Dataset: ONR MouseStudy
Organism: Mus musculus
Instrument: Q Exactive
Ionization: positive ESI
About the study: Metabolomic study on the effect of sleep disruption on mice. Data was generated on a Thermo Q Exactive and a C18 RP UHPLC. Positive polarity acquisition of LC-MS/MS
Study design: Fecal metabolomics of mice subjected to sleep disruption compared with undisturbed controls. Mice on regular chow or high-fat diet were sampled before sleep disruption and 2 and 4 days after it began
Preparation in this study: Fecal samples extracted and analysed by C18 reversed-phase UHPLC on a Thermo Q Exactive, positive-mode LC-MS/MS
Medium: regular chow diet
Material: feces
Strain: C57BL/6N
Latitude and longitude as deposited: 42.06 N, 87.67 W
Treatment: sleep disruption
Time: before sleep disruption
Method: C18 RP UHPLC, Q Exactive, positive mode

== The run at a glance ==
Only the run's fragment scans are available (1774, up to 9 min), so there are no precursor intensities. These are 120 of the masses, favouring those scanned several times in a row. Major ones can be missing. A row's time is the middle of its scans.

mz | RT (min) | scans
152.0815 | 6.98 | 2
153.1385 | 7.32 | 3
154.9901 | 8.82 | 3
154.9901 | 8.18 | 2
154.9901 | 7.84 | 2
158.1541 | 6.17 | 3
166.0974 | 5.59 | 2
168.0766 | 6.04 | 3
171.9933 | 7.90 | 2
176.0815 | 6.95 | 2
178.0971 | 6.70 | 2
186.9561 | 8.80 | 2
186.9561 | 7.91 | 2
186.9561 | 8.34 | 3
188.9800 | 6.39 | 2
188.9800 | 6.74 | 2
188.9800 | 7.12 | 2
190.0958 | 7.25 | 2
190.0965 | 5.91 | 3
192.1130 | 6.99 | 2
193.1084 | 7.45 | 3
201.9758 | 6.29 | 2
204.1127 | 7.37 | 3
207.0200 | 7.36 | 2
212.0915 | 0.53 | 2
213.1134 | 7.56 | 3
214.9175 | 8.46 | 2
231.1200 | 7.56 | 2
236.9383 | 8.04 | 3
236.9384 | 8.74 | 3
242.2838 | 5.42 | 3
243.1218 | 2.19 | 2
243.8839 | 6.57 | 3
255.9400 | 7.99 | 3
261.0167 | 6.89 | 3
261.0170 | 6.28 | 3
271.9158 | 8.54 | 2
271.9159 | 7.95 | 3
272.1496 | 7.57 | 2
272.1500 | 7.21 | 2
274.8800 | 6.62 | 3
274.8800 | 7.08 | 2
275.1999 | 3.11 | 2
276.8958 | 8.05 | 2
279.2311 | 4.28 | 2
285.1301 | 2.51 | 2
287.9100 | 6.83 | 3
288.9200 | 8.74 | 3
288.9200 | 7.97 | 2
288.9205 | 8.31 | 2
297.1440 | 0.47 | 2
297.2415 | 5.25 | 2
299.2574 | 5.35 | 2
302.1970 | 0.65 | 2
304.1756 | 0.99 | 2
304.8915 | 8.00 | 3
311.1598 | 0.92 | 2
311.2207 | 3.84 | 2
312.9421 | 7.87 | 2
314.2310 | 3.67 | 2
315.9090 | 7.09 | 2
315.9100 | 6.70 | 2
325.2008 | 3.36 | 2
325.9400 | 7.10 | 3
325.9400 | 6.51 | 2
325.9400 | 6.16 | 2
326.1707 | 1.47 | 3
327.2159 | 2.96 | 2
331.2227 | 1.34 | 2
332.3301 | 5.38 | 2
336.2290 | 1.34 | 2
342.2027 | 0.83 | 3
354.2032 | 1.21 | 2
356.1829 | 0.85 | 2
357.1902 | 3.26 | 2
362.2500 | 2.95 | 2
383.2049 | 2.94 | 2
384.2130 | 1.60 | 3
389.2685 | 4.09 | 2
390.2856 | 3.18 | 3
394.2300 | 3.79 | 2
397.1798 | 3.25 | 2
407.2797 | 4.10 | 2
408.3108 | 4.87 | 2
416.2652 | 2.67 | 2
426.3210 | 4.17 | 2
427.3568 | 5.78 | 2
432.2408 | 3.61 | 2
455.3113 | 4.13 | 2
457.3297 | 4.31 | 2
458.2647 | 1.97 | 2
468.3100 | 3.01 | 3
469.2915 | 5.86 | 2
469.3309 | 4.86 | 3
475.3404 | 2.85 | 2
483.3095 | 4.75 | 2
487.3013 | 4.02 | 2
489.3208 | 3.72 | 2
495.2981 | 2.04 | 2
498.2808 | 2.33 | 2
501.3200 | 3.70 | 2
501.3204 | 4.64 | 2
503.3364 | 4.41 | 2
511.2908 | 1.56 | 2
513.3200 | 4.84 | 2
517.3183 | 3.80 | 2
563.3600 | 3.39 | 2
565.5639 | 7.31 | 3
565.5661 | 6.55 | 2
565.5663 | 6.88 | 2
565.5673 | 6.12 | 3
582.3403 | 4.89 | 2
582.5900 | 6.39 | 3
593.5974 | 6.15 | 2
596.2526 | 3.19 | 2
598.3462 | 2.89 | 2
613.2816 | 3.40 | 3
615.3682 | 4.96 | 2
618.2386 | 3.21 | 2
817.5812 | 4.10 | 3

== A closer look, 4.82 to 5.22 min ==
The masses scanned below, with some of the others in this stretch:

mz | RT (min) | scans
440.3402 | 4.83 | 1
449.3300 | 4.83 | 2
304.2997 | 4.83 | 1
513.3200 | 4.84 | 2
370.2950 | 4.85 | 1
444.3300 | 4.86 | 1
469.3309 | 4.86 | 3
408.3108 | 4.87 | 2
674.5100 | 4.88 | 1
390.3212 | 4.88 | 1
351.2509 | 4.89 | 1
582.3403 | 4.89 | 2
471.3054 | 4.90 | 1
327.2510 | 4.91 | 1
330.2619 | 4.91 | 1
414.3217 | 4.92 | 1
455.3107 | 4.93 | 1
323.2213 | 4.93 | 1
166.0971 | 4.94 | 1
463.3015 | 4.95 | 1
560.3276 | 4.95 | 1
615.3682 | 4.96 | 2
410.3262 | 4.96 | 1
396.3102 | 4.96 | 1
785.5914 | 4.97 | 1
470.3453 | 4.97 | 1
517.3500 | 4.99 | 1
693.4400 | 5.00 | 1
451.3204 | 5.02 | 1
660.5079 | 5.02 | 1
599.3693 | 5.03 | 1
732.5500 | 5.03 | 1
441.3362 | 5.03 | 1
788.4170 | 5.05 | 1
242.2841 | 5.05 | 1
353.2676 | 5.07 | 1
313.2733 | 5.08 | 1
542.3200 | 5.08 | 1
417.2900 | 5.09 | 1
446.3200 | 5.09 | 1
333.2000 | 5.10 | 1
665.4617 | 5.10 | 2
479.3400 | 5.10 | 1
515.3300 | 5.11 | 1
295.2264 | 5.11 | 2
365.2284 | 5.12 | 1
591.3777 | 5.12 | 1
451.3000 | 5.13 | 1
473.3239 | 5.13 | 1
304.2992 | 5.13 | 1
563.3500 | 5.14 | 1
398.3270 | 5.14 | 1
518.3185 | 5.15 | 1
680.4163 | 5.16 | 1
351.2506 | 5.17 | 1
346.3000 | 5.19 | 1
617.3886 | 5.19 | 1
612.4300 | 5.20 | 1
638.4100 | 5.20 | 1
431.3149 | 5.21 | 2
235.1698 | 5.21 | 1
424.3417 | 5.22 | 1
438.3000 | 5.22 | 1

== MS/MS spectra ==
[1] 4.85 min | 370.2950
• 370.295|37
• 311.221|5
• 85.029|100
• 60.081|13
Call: Lipid: CAR 14:1 (C21H39NO4, [M+H]+).
Assigned peaks: 60.081 C3H10N+; 85.029 C4H5O2+; 311.221 C18H31O4+; 370.295 C21H40NO4+ (precursor)

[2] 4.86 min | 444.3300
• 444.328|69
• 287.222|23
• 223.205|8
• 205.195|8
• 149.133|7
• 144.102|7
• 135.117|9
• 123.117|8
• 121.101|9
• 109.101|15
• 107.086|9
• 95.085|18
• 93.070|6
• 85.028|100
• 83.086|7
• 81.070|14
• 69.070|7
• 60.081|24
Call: Level 3: CAR 17:1;O2 | C24H45NO6 | [M+H]+.
Assigned peaks: 60.081 C3H10N+; 69.070 C5H9+; 81.070 C6H9+; 83.086 C6H11+; 85.028 C4H5O2+; 93.070 C7H9+; 95.085 C7H11+; 107.086 C8H11+; 109.101 C8H13+; 123.117 C9H15+; 135.117 C10H15+; 144.102 C7H14NO2+; 149.133 C11H17+; 205.195 C15H25+; 223.205 C15H27O+; 287.222 C16H31O4+; 444.328 C24H46NO6+ (precursor)

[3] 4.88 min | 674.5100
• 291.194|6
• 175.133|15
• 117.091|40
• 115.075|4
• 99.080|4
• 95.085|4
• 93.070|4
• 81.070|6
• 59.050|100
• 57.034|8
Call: PPG (11), CC(O)COC(C)COC(C)COC(C)COC(C)COC(C)COC(C)COC(C)COC(C)COC(C)COC(C)CO; C33H68O12, [M+NH4]+. No standard was run. Likely class: Organooxygen compounds.
Assigned peaks: 57.034 C3H5O+; 59.050 C3H7O+; 81.070 C6H9+; 93.070 C7H9+; 95.085 C7H11+; 99.080 C6H11O+; 115.075 C6H11O2+; 117.091 C6H13O2+; 175.133 C9H19O3+; 291.194 C18H27O3+
Ranked candidates for C33H68O12 [M+NH4]+: PPG (11), CC(O)COC(C)COC(C)COC(C)COC(C)COC(C)COC(C)COC(C)COC(C)COC(C)COC(C)CO: 0.91; not listed: 0.09

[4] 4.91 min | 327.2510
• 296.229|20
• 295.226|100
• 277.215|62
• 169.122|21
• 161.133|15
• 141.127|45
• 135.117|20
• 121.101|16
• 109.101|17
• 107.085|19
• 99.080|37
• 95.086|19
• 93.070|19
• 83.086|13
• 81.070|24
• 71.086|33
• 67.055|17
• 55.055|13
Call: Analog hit: FA 18:1;O methyl ester | [M+H-H2O]+ | delta +31.9898 | +O2. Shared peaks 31, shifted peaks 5. That gives C19H35O4+. Treat the relationship as a lead only.
Assigned peaks: 55.055 C4H7+; 67.055 C5H7+; 71.086 C5H11+; 81.070 C6H9+; 83.086 C6H11+; 93.070 C7H9+; 95.086 C7H11+; 107.085 C8H11+; 109.101 C8H13+; 135.117 C10H15+; 161.133 C12H17+; 169.122 C10H17O2+; 277.215 C18H29O2+; 295.226 C18H31O3+

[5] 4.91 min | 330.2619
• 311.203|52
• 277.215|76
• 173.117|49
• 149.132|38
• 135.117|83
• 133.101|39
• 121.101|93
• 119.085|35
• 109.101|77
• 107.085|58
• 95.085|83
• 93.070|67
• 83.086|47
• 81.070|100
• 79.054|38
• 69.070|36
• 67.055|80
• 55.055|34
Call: Likely formula C18H32O4 ([M+NH4]+, ion C18H36NO4+).
Assigned peaks: 55.055 C4H7+; 67.055 C5H7+; 69.070 C5H9+; 79.054 C6H7+; 81.070 C6H9+; 83.086 C6H11+; 93.070 C7H9+; 95.085 C7H11+; 107.085 C8H11+; 109.101 C8H13+; 119.085 C9H11+; 133.101 C10H13+; 135.117 C10H15+; 149.132 C11H17+; 173.117 C9H17O3+; 277.215 C18H29O2+

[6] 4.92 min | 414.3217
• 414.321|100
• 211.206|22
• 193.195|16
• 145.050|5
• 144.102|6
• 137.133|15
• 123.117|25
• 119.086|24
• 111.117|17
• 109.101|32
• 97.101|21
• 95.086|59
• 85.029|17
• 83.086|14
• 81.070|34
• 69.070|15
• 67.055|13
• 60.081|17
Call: The ion is C23H44NO5+.
Assigned peaks: 60.081 C3H10N+; 67.055 C5H7+; 69.070 C5H9+; 81.070 C6H9+; 83.086 C6H11+; 85.029 C4H5O2+; 95.086 C7H11+; 97.101 C7H13+; 109.101 C8H13+; 111.117 C8H15+; 119.086 C9H11+; 123.117 C9H15+; 137.133 C10H17+; 144.102 C7H14NO2+; 145.050 C6H9O4+; 193.195 C14H25+; 211.206 C14H27O+; 414.321 C23H44NO5+ (precursor)

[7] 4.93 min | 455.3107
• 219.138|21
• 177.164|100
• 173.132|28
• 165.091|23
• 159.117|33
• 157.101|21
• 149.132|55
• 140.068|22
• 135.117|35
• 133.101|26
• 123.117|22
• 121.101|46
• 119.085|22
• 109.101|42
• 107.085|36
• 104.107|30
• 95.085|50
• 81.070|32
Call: The ion is C29H43O4+.
Assigned peaks: 81.070 C6H9+; 95.085 C7H11+; 107.085 C8H11+; 109.101 C8H13+; 119.085 C9H11+; 123.117 C9H15+; 133.101 C10H13+; 135.117 C10H15+; 149.132 C11H17+; 157.101 C12H13+; 159.117 C12H15+; 165.091 C10H13O2+; 173.132 C13H17+; 177.164 C13H21+; 219.138 C14H19O2+

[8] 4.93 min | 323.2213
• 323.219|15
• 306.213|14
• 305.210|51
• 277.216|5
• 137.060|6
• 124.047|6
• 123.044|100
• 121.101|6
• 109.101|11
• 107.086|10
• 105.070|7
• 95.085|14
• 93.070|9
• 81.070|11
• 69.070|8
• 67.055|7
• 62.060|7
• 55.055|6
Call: The ion is C19H31O4+.
Assigned peaks: 55.055 C4H7+; 67.055 C5H7+; 69.070 C5H9+; 81.070 C6H9+; 93.070 C7H9+; 95.085 C7H11+; 105.070 C8H9+; 107.086 C8H11+; 109.101 C8H13+; 123.044 C7H7O2+; 137.060 C8H9O2+; 277.216 C18H29O2+; 305.210 C19H29O3+; 323.219 C19H31O4+ (precursor)

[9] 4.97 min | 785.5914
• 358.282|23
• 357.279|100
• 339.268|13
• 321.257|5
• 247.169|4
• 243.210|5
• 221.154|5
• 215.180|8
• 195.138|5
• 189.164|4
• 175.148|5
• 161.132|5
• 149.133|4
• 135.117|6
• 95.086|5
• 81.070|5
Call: The ion is C48H81O8+. Likely class: Steroids and steroid derivatives.
Assigned peaks: 81.070 C6H9+; 95.086 C7H11+; 135.117 C10H15+; 149.133 C11H17+; 161.132 C12H17+; 175.148 C13H19+; 189.164 C14H21+; 195.138 C12H19O2+; 215.180 C16H23+; 221.154 C14H21O2+; 243.210 C18H27+; 247.169 C16H23O2+; 321.257 C24H33+; 339.268 C24H35O+; 357.279 C24H37O2+

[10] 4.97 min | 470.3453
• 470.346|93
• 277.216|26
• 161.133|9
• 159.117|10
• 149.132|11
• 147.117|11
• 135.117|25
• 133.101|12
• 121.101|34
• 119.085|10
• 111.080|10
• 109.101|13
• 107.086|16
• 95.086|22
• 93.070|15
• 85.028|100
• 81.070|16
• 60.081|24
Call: Fragments are those of a acylcarnitine. Mass fits CAR 19:2;O2, C26H47NO6, as [M+H]+.
Assigned peaks: 60.081 C3H10N+; 81.070 C6H9+; 85.028 C4H5O2+; 93.070 C7H9+; 95.086 C7H11+; 107.086 C8H11+; 109.101 C8H13+; 111.080 C7H11O+; 119.085 C9H11+; 133.101 C10H13+; 135.117 C10H15+; 147.117 C11H15+; 149.132 C11H17+; 159.117 C12H15+; 161.133 C12H17+; 277.216 C18H29O2+; 470.346 C26H48NO6+ (precursor)

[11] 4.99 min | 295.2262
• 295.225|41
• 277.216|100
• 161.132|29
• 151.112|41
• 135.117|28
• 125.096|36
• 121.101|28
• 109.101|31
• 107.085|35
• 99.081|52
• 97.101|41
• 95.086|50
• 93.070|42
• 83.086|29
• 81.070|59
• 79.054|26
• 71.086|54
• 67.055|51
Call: The ion is C18H31O3+.
Assigned peaks: 67.055 C5H7+; 71.086 C5H11+; 79.054 C6H7+; 81.070 C6H9+; 83.086 C6H11+; 93.070 C7H9+; 95.086 C7H11+; 97.101 C7H13+; 99.081 C6H11O+; 107.085 C8H11+; 109.101 C8H13+; 125.096 C8H13O+; 135.117 C10H15+; 151.112 C10H15O+; 161.132 C12H17+; 277.216 C18H29O2+; 295.225 C18H31O3+ (precursor)

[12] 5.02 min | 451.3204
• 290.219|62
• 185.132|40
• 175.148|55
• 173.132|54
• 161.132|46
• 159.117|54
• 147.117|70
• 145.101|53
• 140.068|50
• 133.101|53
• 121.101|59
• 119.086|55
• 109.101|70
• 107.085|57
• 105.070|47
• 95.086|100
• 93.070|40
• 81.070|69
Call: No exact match. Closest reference: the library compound, CC(=CCCC(C)C1CCC2(C)C3=CCC4C(C)(C)C(=O)CCC4(C)C3CCC12C)C(=O)O ([M+H]+ 455.3520), shifted by -4.0313 (-H4). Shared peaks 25, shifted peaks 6. Formula C30H42O3, [M+H]+. The formula is firmer than the structure.
Assigned peaks: 81.070 C6H9+; 93.070 C7H9+; 95.086 C7H11+; 105.070 C8H9+; 107.085 C8H11+; 109.101 C8H13+; 119.086 C9H11+; 133.101 C10H13+; 145.101 C11H13+; 147.117 C11H15+; 159.117 C12H15+; 161.132 C12H17+; 173.132 C13H17+; 175.148 C13H19+; 185.132 C14H17+

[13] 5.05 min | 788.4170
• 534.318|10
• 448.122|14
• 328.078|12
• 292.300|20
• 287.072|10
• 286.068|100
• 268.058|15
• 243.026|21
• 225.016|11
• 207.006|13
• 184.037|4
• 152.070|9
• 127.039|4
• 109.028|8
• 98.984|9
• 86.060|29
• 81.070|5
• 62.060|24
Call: Low-mass fragments fit 86.060 C4H8NO+, 62.060 C2H8NO+. Formula: undetermined. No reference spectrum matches.

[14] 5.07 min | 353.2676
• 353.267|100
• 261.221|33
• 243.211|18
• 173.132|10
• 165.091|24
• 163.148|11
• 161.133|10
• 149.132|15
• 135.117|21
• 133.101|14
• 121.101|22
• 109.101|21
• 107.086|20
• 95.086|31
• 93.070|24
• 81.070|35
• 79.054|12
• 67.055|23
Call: A weak lead: MG 18:3, C21H36O4, [M+H]+.
Assigned peaks: 67.055 C5H7+; 79.054 C6H7+; 81.070 C6H9+; 93.070 C7H9+; 95.086 C7H11+; 107.086 C8H11+; 109.101 C8H13+; 133.101 C10H13+; 135.117 C10H15+; 149.132 C11H17+; 161.133 C12H17+; 163.148 C12H19+; 165.091 C10H13O2+; 173.132 C13H17+; 243.211 C18H27+; 261.221 C18H29O+; 353.267 C21H37O4+ (precursor)

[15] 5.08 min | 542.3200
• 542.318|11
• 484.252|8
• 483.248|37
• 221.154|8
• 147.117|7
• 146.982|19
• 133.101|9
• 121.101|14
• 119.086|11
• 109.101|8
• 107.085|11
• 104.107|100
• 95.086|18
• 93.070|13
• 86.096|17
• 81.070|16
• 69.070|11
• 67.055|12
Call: Likely formula C26H50NO7P ([M+Na]+, ion C26H50NNaO7P+). A better scan would help confirm this.
Assigned peaks: 67.055 C5H7+; 69.070 C5H9+; 81.070 C6H9+; 86.096 C5H12N+; 93.070 C7H9+; 95.086 C7H11+; 104.107 C5H14NO+; 107.085 C8H11+; 109.101 C8H13+; 119.086 C9H11+; 133.101 C10H13+; 146.982 C2H5NaO4P+; 147.117 C11H15+; 221.154 C14H21O2+; 483.248 C23H41NaO7P+; 542.318 C26H50NNaO7P+ (precursor)

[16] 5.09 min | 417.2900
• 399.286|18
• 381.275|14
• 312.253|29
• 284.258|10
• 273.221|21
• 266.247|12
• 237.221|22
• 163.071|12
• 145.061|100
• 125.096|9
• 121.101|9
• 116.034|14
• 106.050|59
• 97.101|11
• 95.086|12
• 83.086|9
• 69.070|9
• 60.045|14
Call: Low-mass fragments fit 116.034 C4H6NO3+, 106.050 C3H8NO3+, 97.101 C7H13+, 95.086 C7H11+, 83.086 C6H11+, 69.070 C5H9+, 60.045 C2H6NO+. Formula: undetermined. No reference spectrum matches.

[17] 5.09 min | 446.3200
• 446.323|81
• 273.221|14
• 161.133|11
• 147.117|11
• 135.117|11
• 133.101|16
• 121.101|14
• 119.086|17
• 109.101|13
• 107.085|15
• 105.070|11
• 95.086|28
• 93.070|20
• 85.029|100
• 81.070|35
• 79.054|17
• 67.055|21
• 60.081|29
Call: Low-mass fragments fit 161.133 C12H17+, 147.117 C11H15+, 135.117 C10H15+, 133.101 C10H13+, 119.086 C9H11+, 109.101 C8H13+, 107.085 C8H11+, 105.070 C8H9+, 95.086 C7H11+, 93.070 C7H9+, 85.029 C4H5O2+, 81.070 C6H9+, 79.054 C6H7+, 67.055 C5H7+, 60.081 C3H10N+. Formula: undetermined. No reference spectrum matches.

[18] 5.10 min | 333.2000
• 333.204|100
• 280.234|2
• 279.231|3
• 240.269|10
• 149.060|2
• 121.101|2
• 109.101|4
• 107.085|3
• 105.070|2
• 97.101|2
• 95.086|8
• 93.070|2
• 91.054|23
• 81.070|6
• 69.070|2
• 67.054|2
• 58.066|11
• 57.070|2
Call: Likely formula C18H30O4 ([M+Na]+, ion C18H30NaO4+).
Assigned peaks: 57.070 C4H9+; 67.054 C5H7+; 69.070 C5H9+; 81.070 C6H9+; 91.054 C7H7+; 93.070 C7H9+; 95.086 C7H11+; 97.101 C7H13+; 105.070 C8H9+; 107.085 C8H11+; 109.101 C8H13+; 149.060 C9H9O2+; 333.204 C18H30NaO4+ (precursor)

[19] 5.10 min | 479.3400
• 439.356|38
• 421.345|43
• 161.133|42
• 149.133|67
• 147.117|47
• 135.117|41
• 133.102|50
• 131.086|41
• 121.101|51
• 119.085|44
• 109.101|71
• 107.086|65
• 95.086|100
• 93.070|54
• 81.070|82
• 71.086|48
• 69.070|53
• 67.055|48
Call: Tentative composition C28H47O6+. A better scan would help confirm this.
Assigned peaks: 67.055 C5H7+; 69.070 C5H9+; 71.086 C5H11+; 81.070 C6H9+; 93.070 C7H9+; 95.086 C7H11+; 107.086 C8H11+; 109.101 C8H13+; 119.085 C9H11+; 131.086 C10H11+; 133.102 C10H13+; 135.117 C10H15+; 147.117 C11H15+; 149.133 C11H17+; 161.133 C12H17+

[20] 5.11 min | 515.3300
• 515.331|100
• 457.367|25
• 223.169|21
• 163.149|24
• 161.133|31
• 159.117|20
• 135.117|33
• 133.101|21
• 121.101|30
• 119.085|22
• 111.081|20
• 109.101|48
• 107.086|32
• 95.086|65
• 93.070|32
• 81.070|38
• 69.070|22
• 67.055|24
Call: Low-mass fragments fit 163.149 C12H19+, 161.133 C12H17+, 159.117 C12H15+, 135.117 C10H15+, 133.101 C10H13+, 119.085 C9H11+, 109.101 C8H13+, 107.086 C8H11+, 95.086 C7H11+, 93.070 C7H9+, 81.070 C6H9+, 69.070 C5H9+, 67.055 C5H7+. Candidate ion formulas, none certain: C30H47N2O3S+ 0.12. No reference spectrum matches.

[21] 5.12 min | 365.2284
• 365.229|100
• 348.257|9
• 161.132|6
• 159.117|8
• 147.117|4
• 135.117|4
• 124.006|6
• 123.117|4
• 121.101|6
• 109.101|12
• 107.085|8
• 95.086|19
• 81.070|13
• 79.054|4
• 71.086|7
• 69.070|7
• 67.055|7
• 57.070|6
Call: Tentative composition C19H34NaO5+. This ion alone may not settle the call.
Assigned peaks: 57.070 C4H9+; 67.055 C5H7+; 69.070 C5H9+; 71.086 C5H11+; 79.054 C6H7+; 81.070 C6H9+; 95.086 C7H11+; 107.085 C8H11+; 109.101 C8H13+; 123.117 C9H15+; 135.117 C10H15+; 147.117 C11H15+; 159.117 C12H15+; 161.132 C12H17+; 365.229 C19H34NaO5+ (precursor)

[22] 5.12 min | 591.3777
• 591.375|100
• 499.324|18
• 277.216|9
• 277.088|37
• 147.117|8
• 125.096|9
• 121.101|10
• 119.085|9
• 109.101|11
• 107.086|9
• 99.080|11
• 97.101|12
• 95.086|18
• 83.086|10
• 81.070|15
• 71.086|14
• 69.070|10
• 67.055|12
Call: Low-mass fragments fit 147.117 C11H15+, 119.085 C9H11+, 109.101 C8H13+, 107.086 C8H11+, 97.101 C7H13+, 95.086 C7H11+, 83.086 C6H11+, 81.070 C6H9+, 71.086 C5H11+, 69.070 C5H9+, 67.055 C5H7+. Formula: undetermined. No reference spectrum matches.

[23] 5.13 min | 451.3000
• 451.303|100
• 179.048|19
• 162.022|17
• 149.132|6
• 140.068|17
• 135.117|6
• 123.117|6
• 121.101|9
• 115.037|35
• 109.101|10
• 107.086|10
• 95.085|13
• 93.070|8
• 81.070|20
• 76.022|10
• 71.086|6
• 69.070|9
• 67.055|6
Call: Low-mass fragments fit 149.132 C11H17+, 135.117 C10H15+, 123.117 C9H15+, 109.101 C8H13+, 107.086 C8H11+, 95.085 C7H11+, 93.070 C7H9+, 81.070 C6H9+, 71.086 C5H11+, 69.070 C5H9+, 67.055 C5H7+. Formula: undetermined. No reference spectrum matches.

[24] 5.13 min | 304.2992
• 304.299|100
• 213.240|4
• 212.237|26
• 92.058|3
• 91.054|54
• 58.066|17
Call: [M]+ of C21H38N; probably Benzododecinium, CCCCCCCCCCCC[N+](C)(C)Cc1ccccc1 or a near isomer. Likely class: Benzene and substituted derivatives.
Assigned peaks: 58.066 C3H8N+; 91.054 C7H7+; 212.237 C14H30N+; 304.299 C21H38N+ (precursor)

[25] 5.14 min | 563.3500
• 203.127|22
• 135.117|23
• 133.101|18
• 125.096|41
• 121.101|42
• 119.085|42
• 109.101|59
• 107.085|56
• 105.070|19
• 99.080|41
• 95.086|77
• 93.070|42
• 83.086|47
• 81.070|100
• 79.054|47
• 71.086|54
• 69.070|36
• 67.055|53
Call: Low-mass fragments fit 135.117 C10H15+, 133.101 C10H13+, 119.085 C9H11+, 109.101 C8H13+, 107.085 C8H11+, 105.070 C8H9+, 95.086 C7H11+, 93.070 C7H9+, 83.086 C6H11+, 81.070 C6H9+, 79.054 C6H7+, 71.086 C5H11+, 69.070 C5H9+, 67.055 C5H7+. Formula: undetermined. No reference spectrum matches.

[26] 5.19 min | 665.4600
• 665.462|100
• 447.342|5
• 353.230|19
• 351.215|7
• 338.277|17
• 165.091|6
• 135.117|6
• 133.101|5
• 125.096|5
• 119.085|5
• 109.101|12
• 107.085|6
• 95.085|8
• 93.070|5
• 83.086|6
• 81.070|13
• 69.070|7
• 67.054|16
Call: Tentative composition C36H66NaO9+.
Assigned peaks: 67.054 C5H7+; 69.070 C5H9+; 81.070 C6H9+; 83.086 C6H11+; 93.070 C7H9+; 95.085 C7H11+; 107.085 C8H11+; 109.101 C8H13+; 119.085 C9H11+; 125.096 C8H13O+; 133.101 C10H13+; 135.117 C10H15+; 165.091 C10H13O2+; 447.342 C26H48NaO4+; 665.462 C36H66NaO9+ (precursor)

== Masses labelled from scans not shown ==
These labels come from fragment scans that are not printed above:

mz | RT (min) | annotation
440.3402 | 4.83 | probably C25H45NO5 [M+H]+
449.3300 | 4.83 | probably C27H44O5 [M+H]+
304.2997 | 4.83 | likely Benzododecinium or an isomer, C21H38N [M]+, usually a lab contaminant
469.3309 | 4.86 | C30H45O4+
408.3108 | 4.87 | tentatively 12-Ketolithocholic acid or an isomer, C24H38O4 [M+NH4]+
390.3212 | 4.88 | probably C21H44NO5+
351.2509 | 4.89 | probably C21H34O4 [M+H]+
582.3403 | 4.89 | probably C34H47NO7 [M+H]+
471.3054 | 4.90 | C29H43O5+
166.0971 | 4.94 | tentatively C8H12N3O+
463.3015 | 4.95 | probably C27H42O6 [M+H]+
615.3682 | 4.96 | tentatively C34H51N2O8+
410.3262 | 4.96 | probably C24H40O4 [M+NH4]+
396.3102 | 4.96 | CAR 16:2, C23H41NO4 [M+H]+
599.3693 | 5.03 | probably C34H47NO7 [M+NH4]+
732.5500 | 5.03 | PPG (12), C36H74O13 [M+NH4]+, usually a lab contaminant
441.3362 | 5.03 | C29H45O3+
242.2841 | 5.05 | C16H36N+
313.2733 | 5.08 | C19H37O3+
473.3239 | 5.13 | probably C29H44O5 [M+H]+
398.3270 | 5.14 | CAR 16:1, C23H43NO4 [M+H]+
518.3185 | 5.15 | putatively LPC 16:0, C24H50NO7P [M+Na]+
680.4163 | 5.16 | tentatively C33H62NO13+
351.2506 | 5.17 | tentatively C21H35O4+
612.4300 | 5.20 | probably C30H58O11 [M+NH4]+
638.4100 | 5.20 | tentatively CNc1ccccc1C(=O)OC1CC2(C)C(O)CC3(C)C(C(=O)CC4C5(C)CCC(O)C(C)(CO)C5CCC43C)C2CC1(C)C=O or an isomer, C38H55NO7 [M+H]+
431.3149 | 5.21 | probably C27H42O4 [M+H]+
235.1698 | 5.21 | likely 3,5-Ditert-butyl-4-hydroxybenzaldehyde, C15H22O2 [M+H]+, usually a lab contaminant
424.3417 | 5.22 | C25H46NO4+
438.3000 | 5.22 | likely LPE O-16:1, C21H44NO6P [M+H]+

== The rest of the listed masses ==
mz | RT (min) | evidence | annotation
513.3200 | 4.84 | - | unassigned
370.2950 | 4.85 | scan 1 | CAR 14:1, C21H39NO4 [M+H]+
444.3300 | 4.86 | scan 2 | CAR 17:1;O2, C24H45NO6 [M+H]+
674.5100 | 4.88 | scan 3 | PPG (11), C33H68O12 [M+NH4]+, usually a lab contaminant
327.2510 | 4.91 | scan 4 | C19H35O4+
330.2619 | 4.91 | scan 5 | probably C18H32O4 [M+NH4]+
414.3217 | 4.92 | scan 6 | C23H44NO5+
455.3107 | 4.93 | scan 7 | C29H43O4+
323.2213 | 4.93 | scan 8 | C19H31O4+
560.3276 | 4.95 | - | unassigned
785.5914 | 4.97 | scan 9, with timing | probably [2M+H]+ of the molecule that gives 410.3262 (C24H40O4)
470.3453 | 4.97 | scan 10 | CAR 19:2;O2, C26H47NO6 [M+H]+
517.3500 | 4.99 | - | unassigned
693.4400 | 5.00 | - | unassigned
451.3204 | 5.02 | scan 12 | probably C30H42O3 [M+H]+
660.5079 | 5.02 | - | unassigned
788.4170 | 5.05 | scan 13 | unassigned
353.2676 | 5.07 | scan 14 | tentatively MG 18:3, C21H36O4 [M+H]+
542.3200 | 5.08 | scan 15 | probably C26H50NO7P [M+Na]+
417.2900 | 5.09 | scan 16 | unassigned
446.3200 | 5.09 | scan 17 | unassigned
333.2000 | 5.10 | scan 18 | probably C18H30O4 [M+Na]+
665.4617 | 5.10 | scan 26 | tentatively C36H66NaO9+
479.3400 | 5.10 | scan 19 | tentatively C28H47O6+
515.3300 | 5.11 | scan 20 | unassigned
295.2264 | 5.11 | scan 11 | C18H31O3+
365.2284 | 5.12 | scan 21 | tentatively C19H34NaO5+
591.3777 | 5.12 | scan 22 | unassigned
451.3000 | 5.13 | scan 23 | unassigned
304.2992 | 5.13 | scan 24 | likely Benzododecinium or an isomer, C21H38N [M]+, usually a lab contaminant
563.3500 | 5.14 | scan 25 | unassigned
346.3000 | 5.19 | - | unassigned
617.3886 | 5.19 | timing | probably [M+Na]+ of the molecule that gives 612.4300 (C30H58O11)

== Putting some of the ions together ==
- At 4.96 min, 2 masses probably come from one molecule, C24H40O4: 410.3262 [M+NH4]+ and 785.5914 [2M+H]+.
- At 5.20 min, 2 masses probably come from one molecule, C30H58O11: 612.4300 [M+NH4]+ and 617.3886 [M+Na]+.